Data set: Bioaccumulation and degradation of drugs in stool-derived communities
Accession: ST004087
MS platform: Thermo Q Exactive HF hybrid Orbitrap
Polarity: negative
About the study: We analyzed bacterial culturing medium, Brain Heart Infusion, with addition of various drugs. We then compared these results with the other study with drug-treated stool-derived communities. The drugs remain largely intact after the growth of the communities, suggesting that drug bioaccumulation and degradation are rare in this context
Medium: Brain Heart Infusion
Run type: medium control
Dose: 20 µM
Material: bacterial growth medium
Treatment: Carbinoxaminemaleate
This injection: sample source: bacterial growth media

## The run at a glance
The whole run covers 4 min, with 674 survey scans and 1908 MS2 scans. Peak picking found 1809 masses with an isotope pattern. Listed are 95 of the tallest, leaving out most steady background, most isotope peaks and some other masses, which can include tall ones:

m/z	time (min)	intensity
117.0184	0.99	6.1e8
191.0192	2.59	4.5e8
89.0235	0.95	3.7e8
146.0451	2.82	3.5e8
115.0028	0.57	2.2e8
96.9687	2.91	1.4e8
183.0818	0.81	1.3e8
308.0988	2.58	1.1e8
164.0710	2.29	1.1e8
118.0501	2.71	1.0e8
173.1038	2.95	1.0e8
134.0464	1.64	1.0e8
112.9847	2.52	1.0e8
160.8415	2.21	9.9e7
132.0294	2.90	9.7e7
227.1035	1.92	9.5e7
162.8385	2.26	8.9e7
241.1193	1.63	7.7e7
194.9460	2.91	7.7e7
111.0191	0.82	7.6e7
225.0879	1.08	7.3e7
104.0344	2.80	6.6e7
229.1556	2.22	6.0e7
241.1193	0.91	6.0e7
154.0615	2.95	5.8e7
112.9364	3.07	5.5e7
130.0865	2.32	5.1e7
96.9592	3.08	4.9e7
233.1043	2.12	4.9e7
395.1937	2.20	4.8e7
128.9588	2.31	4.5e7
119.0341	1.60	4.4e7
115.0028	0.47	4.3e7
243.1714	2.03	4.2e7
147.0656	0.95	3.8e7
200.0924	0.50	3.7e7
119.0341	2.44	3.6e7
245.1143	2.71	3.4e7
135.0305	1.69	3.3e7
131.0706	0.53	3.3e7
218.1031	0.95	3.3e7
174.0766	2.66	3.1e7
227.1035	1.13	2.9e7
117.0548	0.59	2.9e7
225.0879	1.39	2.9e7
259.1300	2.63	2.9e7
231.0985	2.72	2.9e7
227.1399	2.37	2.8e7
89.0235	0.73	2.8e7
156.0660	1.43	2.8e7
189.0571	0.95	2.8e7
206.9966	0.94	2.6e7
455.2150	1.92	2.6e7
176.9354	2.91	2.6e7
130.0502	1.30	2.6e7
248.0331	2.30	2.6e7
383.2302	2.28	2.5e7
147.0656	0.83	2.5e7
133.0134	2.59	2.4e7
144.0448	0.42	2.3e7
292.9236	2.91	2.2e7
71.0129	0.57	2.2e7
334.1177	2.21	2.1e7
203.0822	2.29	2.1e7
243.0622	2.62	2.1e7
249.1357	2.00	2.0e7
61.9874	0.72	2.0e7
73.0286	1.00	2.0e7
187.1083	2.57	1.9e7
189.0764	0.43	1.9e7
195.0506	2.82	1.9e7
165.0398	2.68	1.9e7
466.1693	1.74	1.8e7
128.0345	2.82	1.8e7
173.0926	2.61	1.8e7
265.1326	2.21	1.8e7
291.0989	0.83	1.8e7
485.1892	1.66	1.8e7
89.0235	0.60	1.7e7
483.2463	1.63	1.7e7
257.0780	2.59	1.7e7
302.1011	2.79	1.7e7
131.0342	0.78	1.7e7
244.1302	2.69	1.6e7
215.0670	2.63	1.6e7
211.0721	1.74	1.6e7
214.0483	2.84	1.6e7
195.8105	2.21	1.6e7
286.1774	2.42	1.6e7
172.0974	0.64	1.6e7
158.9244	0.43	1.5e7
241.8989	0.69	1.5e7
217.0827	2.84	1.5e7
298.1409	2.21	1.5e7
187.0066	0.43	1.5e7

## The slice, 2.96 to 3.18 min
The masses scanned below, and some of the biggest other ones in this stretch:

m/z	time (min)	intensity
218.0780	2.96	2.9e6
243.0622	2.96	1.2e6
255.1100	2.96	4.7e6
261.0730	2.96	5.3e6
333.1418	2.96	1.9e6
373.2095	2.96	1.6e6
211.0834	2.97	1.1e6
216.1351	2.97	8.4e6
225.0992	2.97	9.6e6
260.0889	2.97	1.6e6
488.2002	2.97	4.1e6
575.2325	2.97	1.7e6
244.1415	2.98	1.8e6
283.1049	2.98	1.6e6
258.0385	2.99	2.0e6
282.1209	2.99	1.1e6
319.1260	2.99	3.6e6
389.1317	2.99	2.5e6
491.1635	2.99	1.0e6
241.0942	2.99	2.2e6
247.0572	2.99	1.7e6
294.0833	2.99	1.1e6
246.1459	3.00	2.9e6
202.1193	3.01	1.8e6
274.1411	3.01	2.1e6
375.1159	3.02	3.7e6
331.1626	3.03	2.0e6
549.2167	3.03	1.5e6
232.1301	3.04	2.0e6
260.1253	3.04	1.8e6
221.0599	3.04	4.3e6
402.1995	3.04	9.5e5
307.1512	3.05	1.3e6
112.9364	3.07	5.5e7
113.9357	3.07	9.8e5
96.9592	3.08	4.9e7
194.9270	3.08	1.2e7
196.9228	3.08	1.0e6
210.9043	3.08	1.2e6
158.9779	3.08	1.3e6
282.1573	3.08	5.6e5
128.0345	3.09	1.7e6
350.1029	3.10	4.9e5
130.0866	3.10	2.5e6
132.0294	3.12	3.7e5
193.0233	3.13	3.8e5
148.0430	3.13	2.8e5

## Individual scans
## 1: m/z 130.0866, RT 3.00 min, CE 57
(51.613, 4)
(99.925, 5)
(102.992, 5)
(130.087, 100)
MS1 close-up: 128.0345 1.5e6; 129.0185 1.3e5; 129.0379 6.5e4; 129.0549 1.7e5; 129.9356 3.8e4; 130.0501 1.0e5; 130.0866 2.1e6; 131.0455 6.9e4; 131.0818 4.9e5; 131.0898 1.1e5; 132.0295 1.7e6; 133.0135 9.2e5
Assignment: Ion formula probably C6H12NO2-. A better scan would help confirm this.

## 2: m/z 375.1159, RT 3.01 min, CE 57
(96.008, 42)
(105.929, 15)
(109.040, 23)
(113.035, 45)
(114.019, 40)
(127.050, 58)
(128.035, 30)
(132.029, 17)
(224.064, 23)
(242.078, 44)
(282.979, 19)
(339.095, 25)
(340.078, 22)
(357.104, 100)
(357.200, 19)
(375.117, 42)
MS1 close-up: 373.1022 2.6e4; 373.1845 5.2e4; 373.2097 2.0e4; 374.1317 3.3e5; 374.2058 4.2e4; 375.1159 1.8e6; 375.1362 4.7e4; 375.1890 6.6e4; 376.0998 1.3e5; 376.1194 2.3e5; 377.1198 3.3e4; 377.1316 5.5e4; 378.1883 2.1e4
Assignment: Likely Asp-Glu-Asn, NC(=O)CC(NC(=O)C(CCC(=O)O)NC(=O)C(N)CC(=O)O)C(=O)O or a close isomer (C13H20N4O9, [M-H]-).
Fragment ions:
96.008 = C4H2NO2-
109.040 = C5H5N2O-
113.035 = C4H5N2O2-
114.019 = C4H4NO3-
127.050 = C5H7N2O2-
128.035 = C5H6NO3-
132.029 = C4H6NO4-
224.064 = C9H10N3O4-
339.095 = C13H15N4O7-
340.078 = C13H14N3O8-
357.104 = C13H17N4O8-
375.117 = precursor

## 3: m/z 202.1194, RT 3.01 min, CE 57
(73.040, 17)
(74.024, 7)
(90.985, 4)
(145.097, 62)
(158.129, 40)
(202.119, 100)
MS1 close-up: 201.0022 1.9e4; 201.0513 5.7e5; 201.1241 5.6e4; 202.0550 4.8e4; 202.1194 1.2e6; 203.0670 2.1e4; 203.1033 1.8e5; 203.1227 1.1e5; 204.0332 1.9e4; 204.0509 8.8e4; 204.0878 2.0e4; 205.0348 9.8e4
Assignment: Likely GK dipeptide, NCCCCC(NC(=O)CN)C(=O)O or a close isomer (C8H17N3O3, [M-H]-). Class: Carboxylic acids and derivatives.
Fragment ions:
73.040 = C2H5N2O-
74.024 = C2H4NO2-
145.097 = C6H13N2O2-
158.129 = C7H16N3O-
202.119 = precursor

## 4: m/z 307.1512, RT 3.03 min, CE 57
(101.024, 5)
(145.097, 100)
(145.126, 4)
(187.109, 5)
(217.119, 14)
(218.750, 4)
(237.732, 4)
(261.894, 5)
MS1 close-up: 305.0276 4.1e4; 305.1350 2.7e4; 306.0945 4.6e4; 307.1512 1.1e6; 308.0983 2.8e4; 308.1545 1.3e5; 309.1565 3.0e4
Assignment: Likely fructosyl-lysine, NC(CCCCNCC(=O)C(O)C(O)C(O)CO)C(=O)O (C12H24N2O7, [M-H]-).
Ranked candidates for C12H24N2O7 [M-H]-:
fructosyl-lysine, NC(CCCCNCC(=O)C(O)C(O)C(O)CO)C(=O)O, p=0.84
not listed, p=0.16
Fragment ions:
101.024 = C4H5O3-
145.097 = C6H13N2O2- (*NCCCCC(N)C(=O)O)
187.109 = C8H15N2O3- (*C(=O)CNCCCCC(N)C(=O)O)
217.119 = C9H17N2O4- (*C(O)C(=O)CNCCCCC(N)C(=O)O)

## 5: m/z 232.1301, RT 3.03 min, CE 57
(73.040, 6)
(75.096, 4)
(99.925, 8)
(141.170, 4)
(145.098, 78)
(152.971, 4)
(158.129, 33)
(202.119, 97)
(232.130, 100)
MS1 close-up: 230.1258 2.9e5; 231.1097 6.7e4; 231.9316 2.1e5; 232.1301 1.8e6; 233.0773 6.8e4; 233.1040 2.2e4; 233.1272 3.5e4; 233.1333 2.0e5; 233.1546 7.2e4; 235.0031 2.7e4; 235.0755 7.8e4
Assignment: [M-H]- of C9H19N3O4; a weak lead is Seryl-lysine, NCCCCC(NC(=O)C(N)CO)C(=O)O or something close to it.
Fragment ions:
73.040 = C2H5N2O-
145.098 = C6H13N2O2-
158.129 = C7H16N3O-
202.119 = C8H16N3O3-
232.130 = precursor

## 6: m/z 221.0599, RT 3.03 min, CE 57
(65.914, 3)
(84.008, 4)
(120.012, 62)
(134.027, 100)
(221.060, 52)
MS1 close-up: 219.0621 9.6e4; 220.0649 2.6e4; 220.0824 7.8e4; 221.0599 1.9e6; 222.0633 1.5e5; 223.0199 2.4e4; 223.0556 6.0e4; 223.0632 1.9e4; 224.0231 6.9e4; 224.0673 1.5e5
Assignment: Likely Cystathionine, NC(CCSCC(N)C(=O)O)C(=O)O or a close isomer (C7H14N2O4S, [M-H]-).
Ranked candidates for C7H14N2O4S [M-H]-:
Cystathionine, NC(CCSCC(N)C(=O)O)C(=O)O, p=0.30
CC(SCC(N)C(=O)O)C(N)C(=O)O, p=0.08
not listed, p=0.62
Fragment ions:
120.012 = C3H6NO2S-
134.027 = C4H8NO2S-
221.060 = precursor

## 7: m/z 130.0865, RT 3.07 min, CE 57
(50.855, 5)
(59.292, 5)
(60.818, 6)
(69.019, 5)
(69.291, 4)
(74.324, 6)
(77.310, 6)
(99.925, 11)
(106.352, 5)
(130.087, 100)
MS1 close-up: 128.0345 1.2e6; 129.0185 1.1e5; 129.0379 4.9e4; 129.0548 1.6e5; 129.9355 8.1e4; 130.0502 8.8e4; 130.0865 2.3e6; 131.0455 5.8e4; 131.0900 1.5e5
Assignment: Ion formula probably C6H12NO2-. A better scan would help confirm this.

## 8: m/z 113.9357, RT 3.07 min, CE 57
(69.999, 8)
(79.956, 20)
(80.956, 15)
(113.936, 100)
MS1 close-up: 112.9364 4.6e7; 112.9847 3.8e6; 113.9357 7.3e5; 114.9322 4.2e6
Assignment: Reads as inorganic or metal-containing ion.

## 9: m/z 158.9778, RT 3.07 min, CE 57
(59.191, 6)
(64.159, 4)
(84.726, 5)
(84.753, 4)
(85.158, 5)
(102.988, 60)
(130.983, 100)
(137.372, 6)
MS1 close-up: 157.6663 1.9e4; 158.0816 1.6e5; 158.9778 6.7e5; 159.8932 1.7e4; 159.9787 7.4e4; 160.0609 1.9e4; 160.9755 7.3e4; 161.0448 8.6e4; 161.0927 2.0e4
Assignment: Probably not a sample metabolite as such: magnesium adduct ion, MgC3H3O6-.

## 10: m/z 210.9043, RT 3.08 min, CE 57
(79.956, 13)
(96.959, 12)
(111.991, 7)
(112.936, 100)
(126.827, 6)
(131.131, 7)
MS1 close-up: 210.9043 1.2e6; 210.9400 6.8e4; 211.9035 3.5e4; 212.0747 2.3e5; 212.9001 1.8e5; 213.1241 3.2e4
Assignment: Reads as inorganic or metal-containing ion.

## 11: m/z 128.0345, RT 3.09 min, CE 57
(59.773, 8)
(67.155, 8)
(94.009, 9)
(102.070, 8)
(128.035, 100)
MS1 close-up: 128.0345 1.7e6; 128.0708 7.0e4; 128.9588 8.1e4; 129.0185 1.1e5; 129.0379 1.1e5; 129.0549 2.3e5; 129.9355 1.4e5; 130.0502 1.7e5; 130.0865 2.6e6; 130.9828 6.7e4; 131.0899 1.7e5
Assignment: Ion formula probably C5H6NO3-. May be an in-source fragment.

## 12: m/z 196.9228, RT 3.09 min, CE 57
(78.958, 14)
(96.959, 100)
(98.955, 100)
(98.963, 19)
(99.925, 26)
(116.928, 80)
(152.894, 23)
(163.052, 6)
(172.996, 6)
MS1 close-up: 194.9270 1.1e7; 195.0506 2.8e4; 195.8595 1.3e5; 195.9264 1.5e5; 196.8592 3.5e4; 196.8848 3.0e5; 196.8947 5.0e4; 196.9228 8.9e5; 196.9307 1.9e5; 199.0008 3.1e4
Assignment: Reads as inorganic or metal-containing ion.

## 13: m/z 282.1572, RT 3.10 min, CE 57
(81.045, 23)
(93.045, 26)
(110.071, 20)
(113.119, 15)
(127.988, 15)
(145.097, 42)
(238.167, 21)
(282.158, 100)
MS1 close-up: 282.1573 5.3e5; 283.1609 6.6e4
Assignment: C12H20N5O3-; most likely C12H21N5O3 as [M-H]-. No structure assigned.
Ranked candidates for C12H21N5O3 [M-H]-:
Histidinyl-Lysine, NCCCCC(NC(=O)C(N)Cc1c[nH]cn1)C(=O)O, p=0.18
lysylhistidine, NCCCCC(N)C(=O)NC(Cc1cnc[nH]1)C(=O)O, p=0.04
not listed, p=0.78
Fragment ions:
81.045 = C4H5N2-
93.045 = C5H5N2-
110.071 = C5H8N3-
145.097 = C6H13N2O2-
238.167 = C11H20N5O-
282.158 = precursor

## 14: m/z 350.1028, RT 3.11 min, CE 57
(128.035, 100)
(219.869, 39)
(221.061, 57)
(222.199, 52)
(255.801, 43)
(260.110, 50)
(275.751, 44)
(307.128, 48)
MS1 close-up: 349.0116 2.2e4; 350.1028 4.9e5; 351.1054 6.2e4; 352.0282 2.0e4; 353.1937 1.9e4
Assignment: Ion formula probably C20H16NO5-. A better scan would help confirm this. Much of the strong signal is not assigned to this ion.

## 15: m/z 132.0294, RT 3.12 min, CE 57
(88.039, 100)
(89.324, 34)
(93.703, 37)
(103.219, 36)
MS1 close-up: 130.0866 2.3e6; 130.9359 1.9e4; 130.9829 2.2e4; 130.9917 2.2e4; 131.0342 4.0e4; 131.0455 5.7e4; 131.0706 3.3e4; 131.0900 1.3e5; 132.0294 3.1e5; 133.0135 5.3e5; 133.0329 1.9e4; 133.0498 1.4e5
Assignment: The ion is C4H6NO4-. A better scan would help confirm this. Much of the strong signal is not assigned to this ion.

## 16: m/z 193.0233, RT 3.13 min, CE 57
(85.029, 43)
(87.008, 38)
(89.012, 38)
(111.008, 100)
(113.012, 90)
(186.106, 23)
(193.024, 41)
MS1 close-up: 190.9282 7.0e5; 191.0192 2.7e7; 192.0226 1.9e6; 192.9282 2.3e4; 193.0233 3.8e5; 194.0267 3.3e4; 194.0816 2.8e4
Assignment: C6H6N2NaO4-; most likely C6H8N2O4 as [M+Na-2H]-. No structure assigned. This ion alone may not settle the call.
Fragment ions:
85.029 = C4H5O2-
87.008 = C3H3O3-
89.012 = C3H2N2Na-
111.008 = C5H3O3-

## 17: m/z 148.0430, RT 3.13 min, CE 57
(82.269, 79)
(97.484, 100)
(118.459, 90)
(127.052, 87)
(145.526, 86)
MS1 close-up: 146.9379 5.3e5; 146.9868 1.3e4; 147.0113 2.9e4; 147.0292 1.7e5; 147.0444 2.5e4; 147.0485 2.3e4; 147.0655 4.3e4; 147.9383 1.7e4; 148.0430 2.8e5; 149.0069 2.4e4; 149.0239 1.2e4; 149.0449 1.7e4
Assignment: Ion formula probably C5H8NO4-. The selected precursor is its M+2 isotope peak.

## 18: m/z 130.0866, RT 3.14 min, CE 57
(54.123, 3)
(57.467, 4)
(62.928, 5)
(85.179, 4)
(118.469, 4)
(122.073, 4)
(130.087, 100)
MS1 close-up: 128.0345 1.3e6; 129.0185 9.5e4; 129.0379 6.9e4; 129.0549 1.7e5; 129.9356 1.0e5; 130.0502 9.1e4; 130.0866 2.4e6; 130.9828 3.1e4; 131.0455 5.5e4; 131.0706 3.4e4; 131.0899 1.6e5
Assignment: The ion is C6H12NO2-. A better scan would help confirm this.

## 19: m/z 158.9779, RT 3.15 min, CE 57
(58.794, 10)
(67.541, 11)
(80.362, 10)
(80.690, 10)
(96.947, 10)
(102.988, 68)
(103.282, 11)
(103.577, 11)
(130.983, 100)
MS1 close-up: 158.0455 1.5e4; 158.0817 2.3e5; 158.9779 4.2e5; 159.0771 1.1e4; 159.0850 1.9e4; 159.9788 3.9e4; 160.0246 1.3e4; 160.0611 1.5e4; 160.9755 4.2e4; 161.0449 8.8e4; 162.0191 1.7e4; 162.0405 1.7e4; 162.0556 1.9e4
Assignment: Probably not a sample metabolite as such: magnesium adduct ion, MgC3H3O6-. A better scan would help confirm this.

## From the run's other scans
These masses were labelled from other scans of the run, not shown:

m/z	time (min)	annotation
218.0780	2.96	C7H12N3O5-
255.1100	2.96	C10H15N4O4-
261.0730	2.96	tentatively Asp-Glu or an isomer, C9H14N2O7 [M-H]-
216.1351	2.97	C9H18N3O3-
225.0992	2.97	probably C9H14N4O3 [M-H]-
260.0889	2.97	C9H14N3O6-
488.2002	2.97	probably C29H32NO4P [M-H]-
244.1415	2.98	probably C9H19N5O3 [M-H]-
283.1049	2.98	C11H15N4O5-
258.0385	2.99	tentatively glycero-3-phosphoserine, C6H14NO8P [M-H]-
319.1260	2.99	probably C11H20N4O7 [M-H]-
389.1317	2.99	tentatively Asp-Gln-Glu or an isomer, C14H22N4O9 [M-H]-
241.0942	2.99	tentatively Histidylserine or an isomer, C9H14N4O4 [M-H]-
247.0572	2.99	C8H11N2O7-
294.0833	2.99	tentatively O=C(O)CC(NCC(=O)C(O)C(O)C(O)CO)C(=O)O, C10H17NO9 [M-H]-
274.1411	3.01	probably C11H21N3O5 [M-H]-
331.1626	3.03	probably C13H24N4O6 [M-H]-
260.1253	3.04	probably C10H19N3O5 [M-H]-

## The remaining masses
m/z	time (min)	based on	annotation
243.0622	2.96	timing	probably [M-H-H2O]- of the molecule that gives 261.0730 (tentatively Asp-Glu or an isomer)
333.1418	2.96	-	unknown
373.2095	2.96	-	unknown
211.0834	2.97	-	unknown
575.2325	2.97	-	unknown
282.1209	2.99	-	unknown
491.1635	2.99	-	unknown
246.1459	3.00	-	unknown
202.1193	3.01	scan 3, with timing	likely GK dipeptide or an isomer, C8H17N3O3 [M-H]-, though it may just be an in-source fragment of the molecule that gives 232.1301 (tentatively Seryl-lysine or an isomer)
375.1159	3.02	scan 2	likely Asp-Glu-Asn or an isomer, C13H20N4O9 [M-H]-
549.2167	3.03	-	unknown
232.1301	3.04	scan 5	tentatively Seryl-lysine or an isomer, C9H19N3O4 [M-H]-
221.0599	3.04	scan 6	likely Cystathionine or an isomer, C7H14N2O4S [M-H]-
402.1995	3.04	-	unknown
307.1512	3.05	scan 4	likely fructosyl-lysine, C12H24N2O7 [M-H]-
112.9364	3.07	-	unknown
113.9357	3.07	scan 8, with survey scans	probably an isotope peak of 112.9364
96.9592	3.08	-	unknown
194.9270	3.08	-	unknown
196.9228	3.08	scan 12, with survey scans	probably an isotope peak of 194.9270
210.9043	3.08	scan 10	probably an inorganic or metal-containing ion
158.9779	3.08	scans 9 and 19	probably a magnesium adduct ion
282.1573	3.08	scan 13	probably C12H21N5O3 [M-H]-
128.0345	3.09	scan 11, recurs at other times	tentatively C5H6NO3- (perhaps background, or a peak's tail)
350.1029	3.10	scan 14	tentatively C20H16NO5- (the spectrum may be mixed)
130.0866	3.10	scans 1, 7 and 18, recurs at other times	tentatively C6H12NO2- (perhaps background, or a peak's tail)
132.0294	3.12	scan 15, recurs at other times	probably C4H6NO4- (the spectrum may be mixed) (perhaps background, or a peak's tail)
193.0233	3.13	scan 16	probably C6H8N2O4 [M+Na-2H]-
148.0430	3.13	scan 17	perhaps an isotope peak of C5H8NO4-

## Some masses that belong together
- At 2.96 min, 2 masses probably come from one molecule, tentatively Asp-Glu or an isomer (C9H14N2O7): 261.0730 [M-H]- and 243.0622 [M-H-H2O]-.